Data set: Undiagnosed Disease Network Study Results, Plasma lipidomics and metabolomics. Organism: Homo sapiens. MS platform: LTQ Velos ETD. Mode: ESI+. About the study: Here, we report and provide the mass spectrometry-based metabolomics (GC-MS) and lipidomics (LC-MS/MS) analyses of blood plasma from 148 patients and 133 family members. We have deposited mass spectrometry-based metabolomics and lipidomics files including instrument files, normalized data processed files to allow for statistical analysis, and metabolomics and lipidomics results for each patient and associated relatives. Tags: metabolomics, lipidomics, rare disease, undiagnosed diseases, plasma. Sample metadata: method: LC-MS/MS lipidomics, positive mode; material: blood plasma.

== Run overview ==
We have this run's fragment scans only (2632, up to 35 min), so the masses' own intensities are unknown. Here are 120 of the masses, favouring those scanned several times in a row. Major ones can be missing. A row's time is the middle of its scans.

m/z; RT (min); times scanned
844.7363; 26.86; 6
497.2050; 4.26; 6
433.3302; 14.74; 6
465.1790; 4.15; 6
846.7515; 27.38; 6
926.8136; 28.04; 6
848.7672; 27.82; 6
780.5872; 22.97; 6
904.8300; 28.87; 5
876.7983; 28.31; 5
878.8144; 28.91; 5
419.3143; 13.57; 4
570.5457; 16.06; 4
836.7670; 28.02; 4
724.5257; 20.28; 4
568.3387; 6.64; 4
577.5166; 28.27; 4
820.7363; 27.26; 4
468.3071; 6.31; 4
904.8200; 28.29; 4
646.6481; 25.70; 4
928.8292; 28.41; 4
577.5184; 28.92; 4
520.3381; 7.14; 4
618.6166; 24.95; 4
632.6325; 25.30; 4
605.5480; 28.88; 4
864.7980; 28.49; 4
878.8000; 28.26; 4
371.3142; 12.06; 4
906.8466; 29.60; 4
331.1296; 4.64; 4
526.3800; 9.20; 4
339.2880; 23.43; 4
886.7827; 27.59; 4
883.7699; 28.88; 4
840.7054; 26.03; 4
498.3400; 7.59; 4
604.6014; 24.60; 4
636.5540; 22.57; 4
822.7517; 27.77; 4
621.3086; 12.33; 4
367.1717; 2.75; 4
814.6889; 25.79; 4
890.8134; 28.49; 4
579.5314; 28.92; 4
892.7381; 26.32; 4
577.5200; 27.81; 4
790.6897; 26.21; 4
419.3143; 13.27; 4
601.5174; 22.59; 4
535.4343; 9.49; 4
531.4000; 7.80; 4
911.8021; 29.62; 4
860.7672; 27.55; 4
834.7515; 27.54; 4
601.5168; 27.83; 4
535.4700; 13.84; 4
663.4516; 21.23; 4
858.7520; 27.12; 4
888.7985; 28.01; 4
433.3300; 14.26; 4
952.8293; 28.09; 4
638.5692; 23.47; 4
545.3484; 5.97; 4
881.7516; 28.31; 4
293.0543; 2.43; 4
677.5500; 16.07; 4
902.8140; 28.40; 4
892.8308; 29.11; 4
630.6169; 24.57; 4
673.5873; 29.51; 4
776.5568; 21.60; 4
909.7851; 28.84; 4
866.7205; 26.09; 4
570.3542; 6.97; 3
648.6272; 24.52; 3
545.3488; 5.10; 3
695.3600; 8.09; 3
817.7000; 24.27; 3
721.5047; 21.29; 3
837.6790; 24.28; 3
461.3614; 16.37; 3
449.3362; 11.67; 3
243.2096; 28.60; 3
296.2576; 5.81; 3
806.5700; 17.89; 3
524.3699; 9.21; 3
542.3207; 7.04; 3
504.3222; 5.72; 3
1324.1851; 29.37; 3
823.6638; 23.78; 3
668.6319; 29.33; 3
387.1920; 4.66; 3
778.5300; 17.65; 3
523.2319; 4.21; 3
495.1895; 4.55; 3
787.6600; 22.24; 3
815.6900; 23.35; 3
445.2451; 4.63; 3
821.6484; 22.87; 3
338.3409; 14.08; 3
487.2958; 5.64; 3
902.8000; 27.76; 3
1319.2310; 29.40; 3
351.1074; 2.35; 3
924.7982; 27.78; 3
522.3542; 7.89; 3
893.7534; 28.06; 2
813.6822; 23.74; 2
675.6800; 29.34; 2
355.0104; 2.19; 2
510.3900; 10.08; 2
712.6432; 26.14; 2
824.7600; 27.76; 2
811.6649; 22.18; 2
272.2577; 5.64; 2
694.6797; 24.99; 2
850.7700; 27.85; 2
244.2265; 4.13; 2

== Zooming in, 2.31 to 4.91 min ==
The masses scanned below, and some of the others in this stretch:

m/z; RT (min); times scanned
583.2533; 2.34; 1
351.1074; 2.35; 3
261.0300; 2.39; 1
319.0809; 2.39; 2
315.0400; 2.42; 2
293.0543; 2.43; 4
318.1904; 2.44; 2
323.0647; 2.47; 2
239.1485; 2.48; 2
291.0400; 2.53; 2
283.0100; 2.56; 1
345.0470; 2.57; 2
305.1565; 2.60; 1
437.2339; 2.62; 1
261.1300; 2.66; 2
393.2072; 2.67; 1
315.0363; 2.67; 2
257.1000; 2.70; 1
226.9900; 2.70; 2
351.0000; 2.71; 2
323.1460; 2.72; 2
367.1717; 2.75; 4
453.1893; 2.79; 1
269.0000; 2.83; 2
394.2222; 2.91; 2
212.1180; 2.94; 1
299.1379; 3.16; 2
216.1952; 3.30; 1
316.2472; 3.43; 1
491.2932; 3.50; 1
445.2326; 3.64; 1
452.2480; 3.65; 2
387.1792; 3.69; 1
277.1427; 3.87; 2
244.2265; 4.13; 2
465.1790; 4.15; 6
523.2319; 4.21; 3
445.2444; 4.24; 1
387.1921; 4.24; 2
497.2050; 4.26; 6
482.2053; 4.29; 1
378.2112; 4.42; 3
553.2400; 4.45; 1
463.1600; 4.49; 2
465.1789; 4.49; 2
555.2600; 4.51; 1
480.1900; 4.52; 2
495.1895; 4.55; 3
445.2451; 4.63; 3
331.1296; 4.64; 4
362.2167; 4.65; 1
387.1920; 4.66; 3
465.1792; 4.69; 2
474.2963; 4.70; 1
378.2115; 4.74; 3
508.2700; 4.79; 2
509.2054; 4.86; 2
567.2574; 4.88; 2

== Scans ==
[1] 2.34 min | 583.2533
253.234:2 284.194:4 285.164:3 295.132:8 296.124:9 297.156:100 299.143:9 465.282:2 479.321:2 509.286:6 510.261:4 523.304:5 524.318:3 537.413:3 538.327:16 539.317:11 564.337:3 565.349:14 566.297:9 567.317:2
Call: Best ion formula, uncertain: C33H35N4O6+. A better scan would help confirm this.
Peak formulas, by exact mass:
- 295.132 C19H19O3+
- 296.124 C13H18N3O5+
- 299.143 C22H19O+

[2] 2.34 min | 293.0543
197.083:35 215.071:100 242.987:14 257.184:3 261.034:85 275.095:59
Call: Reads as inorganic or metal-containing ion. A better scan would help confirm this.

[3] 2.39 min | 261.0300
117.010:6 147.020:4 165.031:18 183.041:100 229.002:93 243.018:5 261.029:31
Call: Reads as metal adduct ion.

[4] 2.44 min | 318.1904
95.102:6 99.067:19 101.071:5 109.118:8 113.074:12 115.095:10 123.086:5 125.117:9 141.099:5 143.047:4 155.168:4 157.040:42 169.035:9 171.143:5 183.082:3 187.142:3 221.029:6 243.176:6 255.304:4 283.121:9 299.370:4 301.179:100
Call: The ion is C15H28NO6+. A better scan would help confirm this. Much of the strong signal is not assigned to this ion.

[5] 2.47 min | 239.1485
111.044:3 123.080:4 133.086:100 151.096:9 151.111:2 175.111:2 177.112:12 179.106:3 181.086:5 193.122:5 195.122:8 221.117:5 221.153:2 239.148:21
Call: [M+H]+ of C10H22O6, probably pentaethylene glycol, OCCOCCOCCOCCOCCO.
Peak formulas, by exact mass:
- 123.080 C8H11O+
- 133.086 C6H13O3+ from *CCOCCOCCO
- 151.096 C6H15O4+ from *OCCOCCOCCO
- 177.112 C8H17O4+ from *CCOCCOCCOCCO
- 195.122 C8H19O5+
- 239.148 precursor
Chance of each structure for C10H22O6 [M+H]+:
- pentaethylene glycol, OCCOCCOCCOCCOCCO: 89%
- other: 11%

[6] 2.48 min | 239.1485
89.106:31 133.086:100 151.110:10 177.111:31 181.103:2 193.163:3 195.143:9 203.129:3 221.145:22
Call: Best ion formula, uncertain: C10H23O6+.
Peak formulas, by exact mass:
- 133.086 C6H13O3+
- 177.111 C8H17O4+
Chance of each structure for C10H22O6 [M+H]+:
- pentaethylene glycol, OCCOCCOCCOCCOCCO: 31%
- other: 69%

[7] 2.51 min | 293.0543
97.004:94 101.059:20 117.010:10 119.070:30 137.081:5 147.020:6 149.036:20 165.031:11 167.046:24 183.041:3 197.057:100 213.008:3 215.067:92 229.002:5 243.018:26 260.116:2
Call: Reads as inorganic or metal-containing ion. A better scan would help confirm this.

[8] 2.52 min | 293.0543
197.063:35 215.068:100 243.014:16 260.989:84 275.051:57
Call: Reads as inorganic or metal-containing ion. A better scan would help confirm this.

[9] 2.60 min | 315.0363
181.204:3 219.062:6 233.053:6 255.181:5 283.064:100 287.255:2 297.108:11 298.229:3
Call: Reads as inorganic or metal-containing ion. A better scan would help confirm this.

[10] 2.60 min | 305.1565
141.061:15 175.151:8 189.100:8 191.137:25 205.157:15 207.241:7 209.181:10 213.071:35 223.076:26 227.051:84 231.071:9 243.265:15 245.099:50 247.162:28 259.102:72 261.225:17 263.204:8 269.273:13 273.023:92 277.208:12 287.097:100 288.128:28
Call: Best ion formula, uncertain: C12H26NaO7+. Another ion of the same compound would help confirm this.

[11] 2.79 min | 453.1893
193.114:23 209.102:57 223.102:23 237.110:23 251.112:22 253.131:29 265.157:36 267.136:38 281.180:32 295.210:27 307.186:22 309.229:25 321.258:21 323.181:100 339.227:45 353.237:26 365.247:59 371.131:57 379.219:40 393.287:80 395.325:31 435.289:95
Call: Best ion formula, uncertain: C26H29O7+.

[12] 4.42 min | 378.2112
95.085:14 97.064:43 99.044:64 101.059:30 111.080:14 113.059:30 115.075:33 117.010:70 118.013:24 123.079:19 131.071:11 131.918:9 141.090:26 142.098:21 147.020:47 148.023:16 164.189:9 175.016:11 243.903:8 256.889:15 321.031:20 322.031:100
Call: Small ions: 141.090 C8H13O2+, 131.071 C6H11O3+, 115.075 C6H11O2+, 113.059 C6H9O2+, 111.080 C7H11O+, 99.044 C5H7O2+, 97.064 C6H9O+. No formula scored well. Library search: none.

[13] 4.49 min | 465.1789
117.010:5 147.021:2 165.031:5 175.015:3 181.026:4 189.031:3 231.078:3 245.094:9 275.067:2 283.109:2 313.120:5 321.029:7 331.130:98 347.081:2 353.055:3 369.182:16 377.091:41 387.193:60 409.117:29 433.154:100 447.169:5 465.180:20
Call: Precursor loses CH4O to 433.154, C4H8 to 409.117. Ranked ion formulas (unconfirmed): C20H35O8P2+ 0.64. The first would be C20H34O8P2 as [M+H]+. Assuming C20H35O8P2+: peaks explained: 447.169 C20H33O7P2+, 433.154 C19H31O7P2+, 409.117 C16H27O8P2+, 377.091 C15H23O7P2+, 369.182 C19H30O5P+, 321.029 C11H15O7P2+, 313.120 C15H22O5P+, 245.094 C11H18O4P+, 181.026 C5H10O5P+, 165.031 C5H10O4P+. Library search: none.

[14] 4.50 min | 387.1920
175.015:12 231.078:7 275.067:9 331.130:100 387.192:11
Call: Precursor loses C4H8 to 331.130. Ranked ion formulas (unconfirmed): C19H32O6P+ 0.54. Assuming C19H32O6P+: assigned ions: 331.130 C15H24O6P+, 275.067 C11H16O6P+, 231.078 C10H16O4P+, 175.015 C6H8O4P+. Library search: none.

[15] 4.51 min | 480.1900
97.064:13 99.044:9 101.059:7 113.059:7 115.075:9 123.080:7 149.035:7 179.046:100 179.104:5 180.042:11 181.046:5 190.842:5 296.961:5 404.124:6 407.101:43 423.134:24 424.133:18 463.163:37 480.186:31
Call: Precursor loses NH3 to 463.163. Small ions: 123.080 C8H11O+, 113.059 C6H9O2+, 99.044 C5H7O2+. No formula scored well. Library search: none.

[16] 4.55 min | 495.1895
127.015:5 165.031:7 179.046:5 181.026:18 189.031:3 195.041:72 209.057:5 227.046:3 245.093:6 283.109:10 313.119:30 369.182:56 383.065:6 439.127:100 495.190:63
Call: Precursor loses C4H8 to 439.127. Ranked ion formulas (unconfirmed): C21H37O9P2+ 0.82. The first would be C21H36O9P2 as [M+H]+. Assuming C21H37O9P2+: fragment formulas: 439.127 C17H29O9P2+, 383.065 C13H21O9P2+, 369.182 C19H30O5P+, 313.119 C15H22O5P+, 283.109 C14H20O4P+, 245.093 C11H18O4P+, 209.057 C7H14O5P+, 195.041 C6H12O5P+, 181.026 C5H10O5P+, 179.046 C6H12O4P+, 165.031 C5H10O4P+, 127.015 C2H8O4P+. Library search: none.

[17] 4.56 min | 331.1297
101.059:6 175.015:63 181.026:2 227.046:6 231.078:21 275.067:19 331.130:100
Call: Best ion formula, uncertain: C15H24O6P+.
Peak formulas, by exact mass:
- 101.059 C5H9O2+
- 175.015 C6H8O4P+
- 227.046 C10H12O4P+
- 231.078 C10H16O4P+
- 275.067 C11H16O6P+
- 331.130 precursor
Chance of each structure for C15H23O6P [M+H]+:
- CCCCOP(=O)(OCC1(CO)COC1)Oc1ccccc1 (in silico): 15%
- other: 85%

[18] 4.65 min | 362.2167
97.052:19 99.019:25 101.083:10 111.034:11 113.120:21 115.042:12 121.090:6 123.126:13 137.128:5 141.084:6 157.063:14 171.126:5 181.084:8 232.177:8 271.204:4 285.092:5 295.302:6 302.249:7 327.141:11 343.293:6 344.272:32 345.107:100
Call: The ion is C17H32NO7+. A better scan would help confirm this. Much of the strong signal is not assigned to this ion.

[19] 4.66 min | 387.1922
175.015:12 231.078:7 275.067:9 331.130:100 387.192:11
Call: Precursor loses C4H8 to 331.130. Ranked ion formulas (unconfirmed): C19H32O6P+ 0.56. Assuming C19H32O6P+: fragments: 331.130 C15H24O6P+, 275.067 C11H16O6P+, 231.078 C10H16O4P+, 175.015 C6H8O4P+. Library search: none.

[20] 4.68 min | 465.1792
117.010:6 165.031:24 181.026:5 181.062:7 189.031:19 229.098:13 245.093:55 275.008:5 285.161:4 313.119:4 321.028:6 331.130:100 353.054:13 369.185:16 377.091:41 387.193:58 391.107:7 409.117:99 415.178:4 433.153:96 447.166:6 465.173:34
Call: Precursor loses CH4O to 433.153, C4H8 to 409.117. No formula scored well. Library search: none.

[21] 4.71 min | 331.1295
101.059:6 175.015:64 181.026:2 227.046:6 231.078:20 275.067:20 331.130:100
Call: Best ion formula, uncertain: C15H24O6P+.
Peak formulas, by exact mass:
- 101.059 C5H9O2+
- 175.015 C6H8O4P+
- 227.046 C10H12O4P+
- 231.078 C10H16O4P+
- 275.067 C11H16O6P+
- 331.130 precursor
Chance of each structure for C15H23O6P [M+H]+:
- CCCCOP(=O)(OCC1(CO)COC1)Oc1ccccc1 (in silico): 15%
- other: 85%

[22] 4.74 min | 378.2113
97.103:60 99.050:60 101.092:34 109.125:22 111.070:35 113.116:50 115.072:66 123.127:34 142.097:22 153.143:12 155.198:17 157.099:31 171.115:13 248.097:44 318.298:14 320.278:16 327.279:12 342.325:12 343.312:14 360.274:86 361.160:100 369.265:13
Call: Small ions: 142.097 C6H12N3O+. No formula scored well. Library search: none.

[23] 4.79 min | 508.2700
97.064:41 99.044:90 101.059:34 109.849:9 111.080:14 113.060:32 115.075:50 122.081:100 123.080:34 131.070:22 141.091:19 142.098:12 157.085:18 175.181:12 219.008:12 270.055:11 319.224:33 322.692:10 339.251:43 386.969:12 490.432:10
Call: Small ions: 157.085 C8H13O3+, 141.091 C8H13O2+, 131.070 C6H11O3+, 123.080 C8H11O+, 122.081 C4H12NO3+, 115.075 C6H11O2+, 113.060 C6H9O2+, 111.080 C7H11O+, 99.044 C5H7O2+, 97.064 C6H9O+. No formula scored well. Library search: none.

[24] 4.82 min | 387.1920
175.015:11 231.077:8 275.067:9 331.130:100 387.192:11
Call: Precursor loses C4H8 to 331.130. Ranked ion formulas (unconfirmed): C19H32O6P+ 0.58; C24H28NaO3+ 0.09. Assuming C19H32O6P+: assigned product ions: 331.130 C15H24O6P+, 275.067 C11H16O6P+, 231.077 C10H16O4P+, 175.015 C6H8O4P+. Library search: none.

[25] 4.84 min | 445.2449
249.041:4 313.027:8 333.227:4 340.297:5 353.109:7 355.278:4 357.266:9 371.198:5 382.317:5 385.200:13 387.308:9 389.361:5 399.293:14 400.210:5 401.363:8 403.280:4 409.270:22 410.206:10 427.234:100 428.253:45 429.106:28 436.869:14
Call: Precursor loses H2O to 427.234, HCl to 409.270. No formula scored well. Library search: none.

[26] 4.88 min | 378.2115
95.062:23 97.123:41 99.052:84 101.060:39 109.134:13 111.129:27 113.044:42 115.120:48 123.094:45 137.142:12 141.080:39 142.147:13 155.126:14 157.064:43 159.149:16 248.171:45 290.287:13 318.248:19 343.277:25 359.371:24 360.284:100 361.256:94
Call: Small ions: 159.149 C8H19N2O+, 101.060 C5H9O2+. No formula scored well. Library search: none.

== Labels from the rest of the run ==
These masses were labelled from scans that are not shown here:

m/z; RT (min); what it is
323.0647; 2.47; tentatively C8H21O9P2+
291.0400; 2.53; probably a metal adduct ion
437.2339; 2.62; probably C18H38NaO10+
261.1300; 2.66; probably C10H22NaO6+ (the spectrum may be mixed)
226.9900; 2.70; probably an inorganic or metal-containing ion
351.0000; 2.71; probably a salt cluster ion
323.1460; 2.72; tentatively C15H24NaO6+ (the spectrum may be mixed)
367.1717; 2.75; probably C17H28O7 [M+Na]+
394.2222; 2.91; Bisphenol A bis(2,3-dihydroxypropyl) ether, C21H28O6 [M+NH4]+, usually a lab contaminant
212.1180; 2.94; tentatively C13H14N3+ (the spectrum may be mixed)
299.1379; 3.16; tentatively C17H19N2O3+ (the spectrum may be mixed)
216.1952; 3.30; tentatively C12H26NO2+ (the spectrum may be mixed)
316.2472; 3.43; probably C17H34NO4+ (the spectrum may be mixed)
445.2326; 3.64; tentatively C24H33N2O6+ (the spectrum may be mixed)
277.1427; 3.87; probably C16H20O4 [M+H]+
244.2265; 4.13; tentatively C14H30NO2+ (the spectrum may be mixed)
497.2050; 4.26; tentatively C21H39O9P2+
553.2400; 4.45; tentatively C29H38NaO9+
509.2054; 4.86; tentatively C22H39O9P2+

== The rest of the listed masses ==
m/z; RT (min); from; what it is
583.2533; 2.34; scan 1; tentatively C33H35N4O6+
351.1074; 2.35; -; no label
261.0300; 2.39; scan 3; probably a metal adduct ion
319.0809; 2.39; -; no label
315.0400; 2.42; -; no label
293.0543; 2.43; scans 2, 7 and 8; probably an inorganic or metal-containing ion
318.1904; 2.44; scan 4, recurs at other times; probably C15H28NO6+ (the spectrum may be mixed) (perhaps background, or a peak's tail)
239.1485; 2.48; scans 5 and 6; likely pentaethylene glycol, C10H22O6 [M+H]+, usually a lab contaminant
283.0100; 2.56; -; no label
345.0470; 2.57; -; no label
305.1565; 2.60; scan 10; tentatively C12H26NaO7+
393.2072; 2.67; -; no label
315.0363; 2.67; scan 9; probably an inorganic or metal-containing ion
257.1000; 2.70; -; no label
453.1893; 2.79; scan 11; tentatively C26H29O7+
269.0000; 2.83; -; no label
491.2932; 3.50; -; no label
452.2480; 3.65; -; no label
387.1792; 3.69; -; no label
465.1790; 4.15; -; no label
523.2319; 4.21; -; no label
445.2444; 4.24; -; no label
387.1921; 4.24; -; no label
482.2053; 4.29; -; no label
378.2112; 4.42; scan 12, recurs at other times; no label (perhaps background, or a peak's tail)
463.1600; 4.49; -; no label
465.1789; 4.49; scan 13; no label
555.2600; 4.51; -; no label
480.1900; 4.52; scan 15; no label
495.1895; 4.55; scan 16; no label
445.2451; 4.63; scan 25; no label
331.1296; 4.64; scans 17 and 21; tentatively C15H24O6P+
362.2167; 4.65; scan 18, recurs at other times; probably C17H32NO7+ (the spectrum may be mixed) (perhaps background, or a peak's tail)
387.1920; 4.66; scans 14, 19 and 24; no label
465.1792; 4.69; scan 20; no label
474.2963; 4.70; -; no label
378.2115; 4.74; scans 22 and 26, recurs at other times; no label (perhaps background, or a peak's tail)
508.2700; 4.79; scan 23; no label
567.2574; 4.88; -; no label